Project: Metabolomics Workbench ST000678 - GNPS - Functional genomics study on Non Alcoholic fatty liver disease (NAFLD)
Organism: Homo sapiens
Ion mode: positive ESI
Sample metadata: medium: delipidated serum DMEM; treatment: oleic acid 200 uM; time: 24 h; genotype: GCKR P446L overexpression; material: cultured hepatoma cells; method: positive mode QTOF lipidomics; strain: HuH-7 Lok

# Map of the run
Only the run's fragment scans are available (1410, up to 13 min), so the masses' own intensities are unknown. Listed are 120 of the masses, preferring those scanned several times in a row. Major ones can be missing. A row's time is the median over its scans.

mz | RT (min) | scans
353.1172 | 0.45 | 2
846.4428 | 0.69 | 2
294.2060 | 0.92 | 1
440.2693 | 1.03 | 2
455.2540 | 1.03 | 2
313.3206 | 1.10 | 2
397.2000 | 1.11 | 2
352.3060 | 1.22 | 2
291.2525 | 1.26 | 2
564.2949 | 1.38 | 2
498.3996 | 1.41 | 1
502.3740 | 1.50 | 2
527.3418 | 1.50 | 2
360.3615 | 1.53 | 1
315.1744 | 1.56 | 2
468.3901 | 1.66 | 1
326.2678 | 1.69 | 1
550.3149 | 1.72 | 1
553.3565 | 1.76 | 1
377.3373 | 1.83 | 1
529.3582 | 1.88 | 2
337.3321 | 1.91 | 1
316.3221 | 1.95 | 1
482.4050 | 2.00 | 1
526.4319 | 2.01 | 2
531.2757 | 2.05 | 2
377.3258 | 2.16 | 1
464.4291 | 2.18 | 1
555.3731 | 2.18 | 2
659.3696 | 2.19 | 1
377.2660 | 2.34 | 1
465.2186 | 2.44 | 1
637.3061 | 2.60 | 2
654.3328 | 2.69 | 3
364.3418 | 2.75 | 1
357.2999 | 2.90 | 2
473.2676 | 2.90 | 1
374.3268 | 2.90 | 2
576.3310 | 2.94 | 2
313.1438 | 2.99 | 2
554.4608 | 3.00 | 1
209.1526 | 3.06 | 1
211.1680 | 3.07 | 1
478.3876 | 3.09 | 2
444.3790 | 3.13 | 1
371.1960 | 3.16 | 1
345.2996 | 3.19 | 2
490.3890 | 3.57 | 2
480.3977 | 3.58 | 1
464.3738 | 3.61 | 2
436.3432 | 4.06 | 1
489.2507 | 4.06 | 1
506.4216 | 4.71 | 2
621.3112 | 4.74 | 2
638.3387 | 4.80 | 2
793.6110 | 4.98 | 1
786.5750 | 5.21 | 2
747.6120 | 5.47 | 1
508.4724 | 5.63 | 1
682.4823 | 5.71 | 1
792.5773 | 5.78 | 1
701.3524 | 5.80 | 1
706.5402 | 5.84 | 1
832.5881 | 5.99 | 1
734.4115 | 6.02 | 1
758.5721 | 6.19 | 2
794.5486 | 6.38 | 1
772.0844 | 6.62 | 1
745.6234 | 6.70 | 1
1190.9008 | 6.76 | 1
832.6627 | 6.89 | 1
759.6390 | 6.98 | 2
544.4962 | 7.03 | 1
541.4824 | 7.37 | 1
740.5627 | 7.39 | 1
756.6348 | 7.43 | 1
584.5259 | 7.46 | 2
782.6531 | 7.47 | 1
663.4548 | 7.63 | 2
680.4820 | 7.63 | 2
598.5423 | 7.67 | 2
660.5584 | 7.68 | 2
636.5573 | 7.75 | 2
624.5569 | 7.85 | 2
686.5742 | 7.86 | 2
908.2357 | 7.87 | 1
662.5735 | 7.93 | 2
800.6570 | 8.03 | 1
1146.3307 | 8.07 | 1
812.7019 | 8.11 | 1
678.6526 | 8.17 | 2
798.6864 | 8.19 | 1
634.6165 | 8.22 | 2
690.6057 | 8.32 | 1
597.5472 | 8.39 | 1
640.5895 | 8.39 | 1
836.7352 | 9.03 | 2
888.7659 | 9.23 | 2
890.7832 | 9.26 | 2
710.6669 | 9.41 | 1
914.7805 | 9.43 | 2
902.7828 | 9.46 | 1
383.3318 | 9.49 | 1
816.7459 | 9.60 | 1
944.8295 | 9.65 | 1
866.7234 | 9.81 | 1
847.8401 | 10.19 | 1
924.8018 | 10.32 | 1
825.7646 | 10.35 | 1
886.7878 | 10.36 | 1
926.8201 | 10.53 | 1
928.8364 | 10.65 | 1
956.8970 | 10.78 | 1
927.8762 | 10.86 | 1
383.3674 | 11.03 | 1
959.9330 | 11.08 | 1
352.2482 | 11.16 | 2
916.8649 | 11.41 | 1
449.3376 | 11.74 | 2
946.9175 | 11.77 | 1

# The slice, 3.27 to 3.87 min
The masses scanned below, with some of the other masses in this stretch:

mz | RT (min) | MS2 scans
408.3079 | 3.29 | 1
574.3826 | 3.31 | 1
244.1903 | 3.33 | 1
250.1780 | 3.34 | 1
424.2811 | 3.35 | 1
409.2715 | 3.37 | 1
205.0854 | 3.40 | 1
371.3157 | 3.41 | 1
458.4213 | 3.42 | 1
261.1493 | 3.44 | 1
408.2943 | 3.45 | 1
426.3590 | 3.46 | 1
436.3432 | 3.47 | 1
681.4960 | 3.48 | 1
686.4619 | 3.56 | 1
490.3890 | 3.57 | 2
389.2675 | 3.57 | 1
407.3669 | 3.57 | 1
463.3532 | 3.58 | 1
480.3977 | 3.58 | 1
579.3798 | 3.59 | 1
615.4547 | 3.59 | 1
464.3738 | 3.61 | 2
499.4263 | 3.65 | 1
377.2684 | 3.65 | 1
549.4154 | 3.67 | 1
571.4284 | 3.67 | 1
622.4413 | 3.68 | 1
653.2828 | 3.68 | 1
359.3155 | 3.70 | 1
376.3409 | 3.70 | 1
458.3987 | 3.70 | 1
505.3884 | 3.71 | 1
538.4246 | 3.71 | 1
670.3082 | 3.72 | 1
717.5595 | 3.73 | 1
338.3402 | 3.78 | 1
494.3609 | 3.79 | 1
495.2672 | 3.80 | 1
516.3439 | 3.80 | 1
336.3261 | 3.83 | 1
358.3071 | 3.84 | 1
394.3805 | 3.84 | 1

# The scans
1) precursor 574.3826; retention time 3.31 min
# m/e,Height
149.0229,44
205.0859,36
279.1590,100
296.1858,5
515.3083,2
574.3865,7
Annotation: C28H58NNaO7P+; most likely C28H58NO7P as [M+Na]+. No structure assigned. Confidence 0.70. Class: Glycerophospholipids. This scan alone may not settle the call.
Annotated peaks: 149.0229: C8H5O3+; 205.0859: C12H13O3+; 279.1590: C16H23O4+; 296.1858: C16H26NO4+; 574.3865: C28H58NNaO7P+ (precursor)

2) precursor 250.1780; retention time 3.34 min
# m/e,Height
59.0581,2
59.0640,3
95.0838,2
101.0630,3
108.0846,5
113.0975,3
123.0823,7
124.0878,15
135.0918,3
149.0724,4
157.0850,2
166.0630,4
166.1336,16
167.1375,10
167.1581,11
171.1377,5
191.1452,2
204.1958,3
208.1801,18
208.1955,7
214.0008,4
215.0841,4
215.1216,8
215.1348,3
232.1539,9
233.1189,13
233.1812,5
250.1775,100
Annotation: The ion is C13H25NNaO2+. Another ion of the same compound would help confirm this.

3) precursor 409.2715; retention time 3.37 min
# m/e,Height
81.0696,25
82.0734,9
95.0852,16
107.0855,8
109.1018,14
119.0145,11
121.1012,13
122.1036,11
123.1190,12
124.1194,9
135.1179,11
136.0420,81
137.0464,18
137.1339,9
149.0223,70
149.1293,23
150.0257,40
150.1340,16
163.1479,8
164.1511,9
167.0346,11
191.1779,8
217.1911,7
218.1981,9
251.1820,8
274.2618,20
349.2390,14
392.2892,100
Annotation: Tentative composition C22H42KO4+. Another ion of the same compound would help confirm this.

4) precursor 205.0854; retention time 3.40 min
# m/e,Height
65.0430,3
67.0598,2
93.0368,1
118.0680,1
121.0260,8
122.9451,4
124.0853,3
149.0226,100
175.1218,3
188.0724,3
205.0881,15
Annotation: Likely Monobutyl phthalate, CCCCOC(=O)c1ccccc1C(=O)O or a close isomer (C12H14O4, [M+H-H2O]+). Confidence 0.81. Class: Benzene and substituted derivatives.
Structure candidates for C12H14O4 [M+H-H2O]+, most likely first: Monobutyl phthalate, CCCCOC(=O)c1ccccc1C(=O)O (39%); something else (61%)
Annotated peaks: 149.0226: C8H5O3+ (loss of C4H8); 205.0881: C12H13O3+ (precursor)

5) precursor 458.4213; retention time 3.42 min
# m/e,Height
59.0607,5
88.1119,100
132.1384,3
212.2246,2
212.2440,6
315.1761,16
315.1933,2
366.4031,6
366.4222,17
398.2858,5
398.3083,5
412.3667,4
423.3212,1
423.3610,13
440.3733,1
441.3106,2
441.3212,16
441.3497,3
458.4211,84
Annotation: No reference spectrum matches. Tentative formulas, best first: C27H56NO4+ 0.12. Fragments with one fitting formula: 88.1119 C5H14N+, 59.0607 C2H7N2+.

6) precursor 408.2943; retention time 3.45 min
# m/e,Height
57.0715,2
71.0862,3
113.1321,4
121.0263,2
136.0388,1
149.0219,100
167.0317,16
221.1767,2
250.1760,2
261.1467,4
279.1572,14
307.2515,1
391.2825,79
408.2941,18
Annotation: Tentative composition C24H42NO2S+. This scan alone may not settle the call. Some main peaks are unassigned, so the spectrum may be mixed.

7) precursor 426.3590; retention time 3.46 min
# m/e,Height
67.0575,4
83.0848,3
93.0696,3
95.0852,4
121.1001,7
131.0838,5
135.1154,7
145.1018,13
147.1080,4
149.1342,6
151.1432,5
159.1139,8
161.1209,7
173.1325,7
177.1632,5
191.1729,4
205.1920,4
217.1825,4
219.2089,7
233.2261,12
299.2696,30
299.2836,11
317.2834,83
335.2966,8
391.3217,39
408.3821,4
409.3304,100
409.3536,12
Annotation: C25H48NO4+; most likely C25H44O4 as [M+NH4]+. No structure assigned. Confidence 0.97. Class: Glycerolipids.
Annotated peaks: 121.1001: C9H13+; 145.1018: C11H13+; 173.1325: C13H17+; 177.1632: C13H21+; 233.2261: C17H29+; 317.2834: C22H37O+; 391.3217: C25H43O3+ (loss of H2O + NH3); 409.3304: C25H45O4+ (loss of NH3)

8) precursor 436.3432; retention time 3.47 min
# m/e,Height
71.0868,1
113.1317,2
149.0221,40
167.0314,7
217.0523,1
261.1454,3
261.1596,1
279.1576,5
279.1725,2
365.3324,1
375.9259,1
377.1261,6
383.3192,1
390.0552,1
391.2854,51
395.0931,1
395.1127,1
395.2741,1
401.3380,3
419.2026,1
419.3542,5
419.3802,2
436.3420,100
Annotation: Tentative composition C26H46NO4+. This spectrum alone may not be enough to confirm it.

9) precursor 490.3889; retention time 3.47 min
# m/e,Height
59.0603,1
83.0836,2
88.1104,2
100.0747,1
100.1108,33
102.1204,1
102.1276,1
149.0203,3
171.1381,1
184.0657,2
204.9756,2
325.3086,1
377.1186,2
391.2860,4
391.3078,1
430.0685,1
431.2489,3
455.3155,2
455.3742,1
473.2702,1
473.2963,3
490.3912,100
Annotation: The ion is C30H52NO4+. This scan alone may not settle the call.

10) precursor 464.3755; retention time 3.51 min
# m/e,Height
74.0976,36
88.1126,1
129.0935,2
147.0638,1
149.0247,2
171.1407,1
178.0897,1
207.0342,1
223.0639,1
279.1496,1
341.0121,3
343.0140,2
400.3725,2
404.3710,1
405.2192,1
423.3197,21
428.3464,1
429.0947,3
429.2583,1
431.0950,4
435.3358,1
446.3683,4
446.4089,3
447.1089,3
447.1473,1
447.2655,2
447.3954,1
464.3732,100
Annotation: Tentative composition C28H50NO4+. This scan alone may not settle the call.

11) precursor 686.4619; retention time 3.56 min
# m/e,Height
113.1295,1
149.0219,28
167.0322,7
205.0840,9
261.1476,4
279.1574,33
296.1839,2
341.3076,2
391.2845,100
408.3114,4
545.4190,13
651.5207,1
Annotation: Tentative composition C40H64NO8+. Another ion of the same compound would help confirm this. Confidence 0.65.
Annotated peaks: 279.1574: C16H23O4+; 391.2845: C24H39O4+; 408.3114: C24H42NO4+; 545.4190: C34H57O5+

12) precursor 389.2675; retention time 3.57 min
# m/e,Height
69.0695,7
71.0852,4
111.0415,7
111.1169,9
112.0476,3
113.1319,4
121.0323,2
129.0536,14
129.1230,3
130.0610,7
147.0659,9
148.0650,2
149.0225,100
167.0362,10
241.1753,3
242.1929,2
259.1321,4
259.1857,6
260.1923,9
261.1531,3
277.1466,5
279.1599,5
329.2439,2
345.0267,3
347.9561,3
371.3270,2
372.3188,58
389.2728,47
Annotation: Tentatively 2-O-(2-cyclohexylethyl) 1-O-octyl benzene-1,2-dicarboxylate, CCCCCCCCOC(=O)c1ccccc1C(=O)OCCC1CCCCC1 or a related isomer (C24H36O4, [M+H]+). Confidence 0.51. Class: Benzene and substituted derivatives.
Structure candidates for C24H36O4 [M+H]+, most likely first: 2-O-(2-cyclohexylethyl) 1-O-octyl benzene-1,2-dicarboxylate, CCCCCCCCOC(=O)c1ccccc1C(=O)OCCC1CCCCC1 (14%); 2-[(E)-hexadec-7-enoxy]carbonylbenzoic acid, CCCCCCCCC=CCCCCCCOC(=O)c1ccccc1C(=O)O (11%); something else (75%)
Annotated peaks: 69.0695: C5H9+; 111.1169: C8H15+; 129.0536: C6H9O3+; 147.0659: C6H11O4+; 149.0225: C8H5O3+; 279.1599: C16H23O4+

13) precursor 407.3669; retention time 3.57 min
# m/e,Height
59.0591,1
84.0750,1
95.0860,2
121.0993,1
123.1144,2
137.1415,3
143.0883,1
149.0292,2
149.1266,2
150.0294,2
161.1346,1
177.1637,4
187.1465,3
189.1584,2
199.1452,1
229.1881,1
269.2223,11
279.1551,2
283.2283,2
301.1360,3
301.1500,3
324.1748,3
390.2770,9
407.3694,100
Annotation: Tentative composition C30H47+. This spectrum alone may not be enough to confirm it.

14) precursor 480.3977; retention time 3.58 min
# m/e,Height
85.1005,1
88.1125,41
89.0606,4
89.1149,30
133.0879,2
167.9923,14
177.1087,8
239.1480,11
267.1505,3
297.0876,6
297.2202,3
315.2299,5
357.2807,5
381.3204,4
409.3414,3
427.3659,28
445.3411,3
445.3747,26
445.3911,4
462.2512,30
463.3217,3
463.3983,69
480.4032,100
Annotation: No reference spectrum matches. No confident formula. Fragments with one fitting formula: 89.0606 C4H9O2+, 88.1125 C5H14N+.

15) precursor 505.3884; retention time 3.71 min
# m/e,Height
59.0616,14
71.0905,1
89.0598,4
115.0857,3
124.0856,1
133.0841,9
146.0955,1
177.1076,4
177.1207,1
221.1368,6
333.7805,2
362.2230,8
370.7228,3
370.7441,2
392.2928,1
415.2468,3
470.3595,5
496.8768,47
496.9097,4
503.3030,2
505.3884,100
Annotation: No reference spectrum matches. No confident formula. Fragments with one fitting formula: 115.0857 C5H11N2O+, 89.0598 C4H9O2+.

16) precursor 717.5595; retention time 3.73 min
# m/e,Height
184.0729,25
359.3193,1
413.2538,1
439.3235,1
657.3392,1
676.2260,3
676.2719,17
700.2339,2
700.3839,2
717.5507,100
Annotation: Tentative composition C39H78N2O7P+. This scan alone may not settle the call. Confidence 0.67.
Annotated peaks: 184.0729: C5H15NO4P+; 717.5507: C39H78N2O7P+ (precursor)

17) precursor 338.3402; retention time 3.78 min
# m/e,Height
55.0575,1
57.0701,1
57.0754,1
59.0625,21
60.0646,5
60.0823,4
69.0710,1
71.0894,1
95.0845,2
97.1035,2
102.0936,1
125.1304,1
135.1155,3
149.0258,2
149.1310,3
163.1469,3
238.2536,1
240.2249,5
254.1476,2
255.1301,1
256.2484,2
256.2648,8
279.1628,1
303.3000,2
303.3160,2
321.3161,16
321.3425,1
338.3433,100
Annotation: Tentative composition C22H44NO+. This scan alone may not settle the call.

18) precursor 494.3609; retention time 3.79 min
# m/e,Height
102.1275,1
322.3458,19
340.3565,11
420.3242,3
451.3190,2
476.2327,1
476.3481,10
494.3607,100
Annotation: Lipid LPE O-20:1 (C25H52NO6P, [M+H]+); chains and positions are not fixed. Confidence 0.91.
Annotated peaks: 102.1275: C6H16N+; 322.3458: C22H44N+; 340.3565: C22H46NO+; 420.3242: C22H47NO4P+ (loss of C3H6O2); 451.3190: C23H48O6P+ (loss of C2H5N); 476.3481: C25H51NO5P+ (loss of H2O); 494.3607: C25H53NO6P+ (precursor)

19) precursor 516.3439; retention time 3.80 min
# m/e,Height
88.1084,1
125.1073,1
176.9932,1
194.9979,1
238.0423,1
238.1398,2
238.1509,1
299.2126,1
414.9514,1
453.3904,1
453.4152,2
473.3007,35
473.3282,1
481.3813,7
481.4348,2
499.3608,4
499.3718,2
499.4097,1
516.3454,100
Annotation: Comes out with scan 18, and together they fit one molecule, C25H52NO6P, as [M+H]+ there and [M+Na]+ here. So this ion is probably C25H52NNaO6P+.
Annotated peaks: 238.1398: C11H21NNaO3+; 473.3007: C23H47NaO6P+ (loss of C2H5N); 516.3454: C25H52NNaO6P+ (precursor)

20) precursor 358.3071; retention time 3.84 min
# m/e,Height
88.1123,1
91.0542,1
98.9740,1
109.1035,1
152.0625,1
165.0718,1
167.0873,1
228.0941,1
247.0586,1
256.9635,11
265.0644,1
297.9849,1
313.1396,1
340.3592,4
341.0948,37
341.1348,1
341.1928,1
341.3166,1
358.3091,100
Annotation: The ion is C22H41NNaO+. Another ion of the same compound would help confirm this.

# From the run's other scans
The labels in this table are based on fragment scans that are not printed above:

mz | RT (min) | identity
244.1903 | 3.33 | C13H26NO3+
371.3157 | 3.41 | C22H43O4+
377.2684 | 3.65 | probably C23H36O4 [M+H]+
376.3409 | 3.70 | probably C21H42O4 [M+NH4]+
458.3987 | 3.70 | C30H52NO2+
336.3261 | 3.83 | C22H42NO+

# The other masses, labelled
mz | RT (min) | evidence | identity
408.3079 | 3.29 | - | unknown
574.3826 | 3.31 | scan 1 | probably C28H58NO7P [M+Na]+
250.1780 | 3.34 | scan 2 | probably C13H25NNaO2+
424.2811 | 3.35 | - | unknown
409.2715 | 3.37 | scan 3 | tentatively C22H42KO4+
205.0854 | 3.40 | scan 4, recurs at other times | likely Monobutyl phthalate or an isomer, C12H14O4 [M+H-H2O]+, usually a lab contaminant (perhaps background, or a peak's tail)
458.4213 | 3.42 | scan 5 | unknown
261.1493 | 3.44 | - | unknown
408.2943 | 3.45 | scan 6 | tentatively C24H42NO2S+ (the spectrum may be mixed)
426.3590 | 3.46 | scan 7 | probably C25H44O4 [M+NH4]+
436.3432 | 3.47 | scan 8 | tentatively C26H46NO4+
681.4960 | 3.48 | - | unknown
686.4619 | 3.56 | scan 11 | tentatively C40H64NO8+
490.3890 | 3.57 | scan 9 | probably C30H52NO4+
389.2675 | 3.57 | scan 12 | tentatively 2-O-(2-cyclohexylethyl) 1-O-octyl benzene-1,2-dicarboxylate or an isomer, C24H36O4 [M+H]+, usually a lab contaminant
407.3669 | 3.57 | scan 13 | tentatively C30H47+
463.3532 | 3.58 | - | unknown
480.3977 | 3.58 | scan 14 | unknown
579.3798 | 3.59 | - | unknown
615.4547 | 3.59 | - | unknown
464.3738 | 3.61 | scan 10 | tentatively C28H50NO4+
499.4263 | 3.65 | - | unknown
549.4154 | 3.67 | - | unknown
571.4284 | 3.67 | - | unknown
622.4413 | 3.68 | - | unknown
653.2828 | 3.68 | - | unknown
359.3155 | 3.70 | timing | probably [M+H]+ of the molecule that gives 376.3409 (C21H42O4)
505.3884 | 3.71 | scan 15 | unknown
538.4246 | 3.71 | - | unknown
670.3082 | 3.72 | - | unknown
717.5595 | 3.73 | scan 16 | tentatively C39H78N2O7P+
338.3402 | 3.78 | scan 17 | tentatively C22H44NO+
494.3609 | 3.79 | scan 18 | LPE O-20:1, C25H52NO6P [M+H]+
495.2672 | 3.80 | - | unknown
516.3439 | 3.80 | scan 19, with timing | probably [M+Na]+ of the molecule that gives 494.3609 (LPE O-20:1)
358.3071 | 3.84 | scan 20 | probably C22H41NNaO+
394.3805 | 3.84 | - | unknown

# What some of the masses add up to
- At 3.70 min, 2 masses probably come from one molecule, C21H42O4: 376.3409 [M+NH4]+ and 359.3155 [M+H]+.
- At 3.79 min, 2 masses probably come from one molecule, LPE O-20:1 (C25H52NO6P): 494.3609 [M+H]+ and 516.3439 [M+Na]+.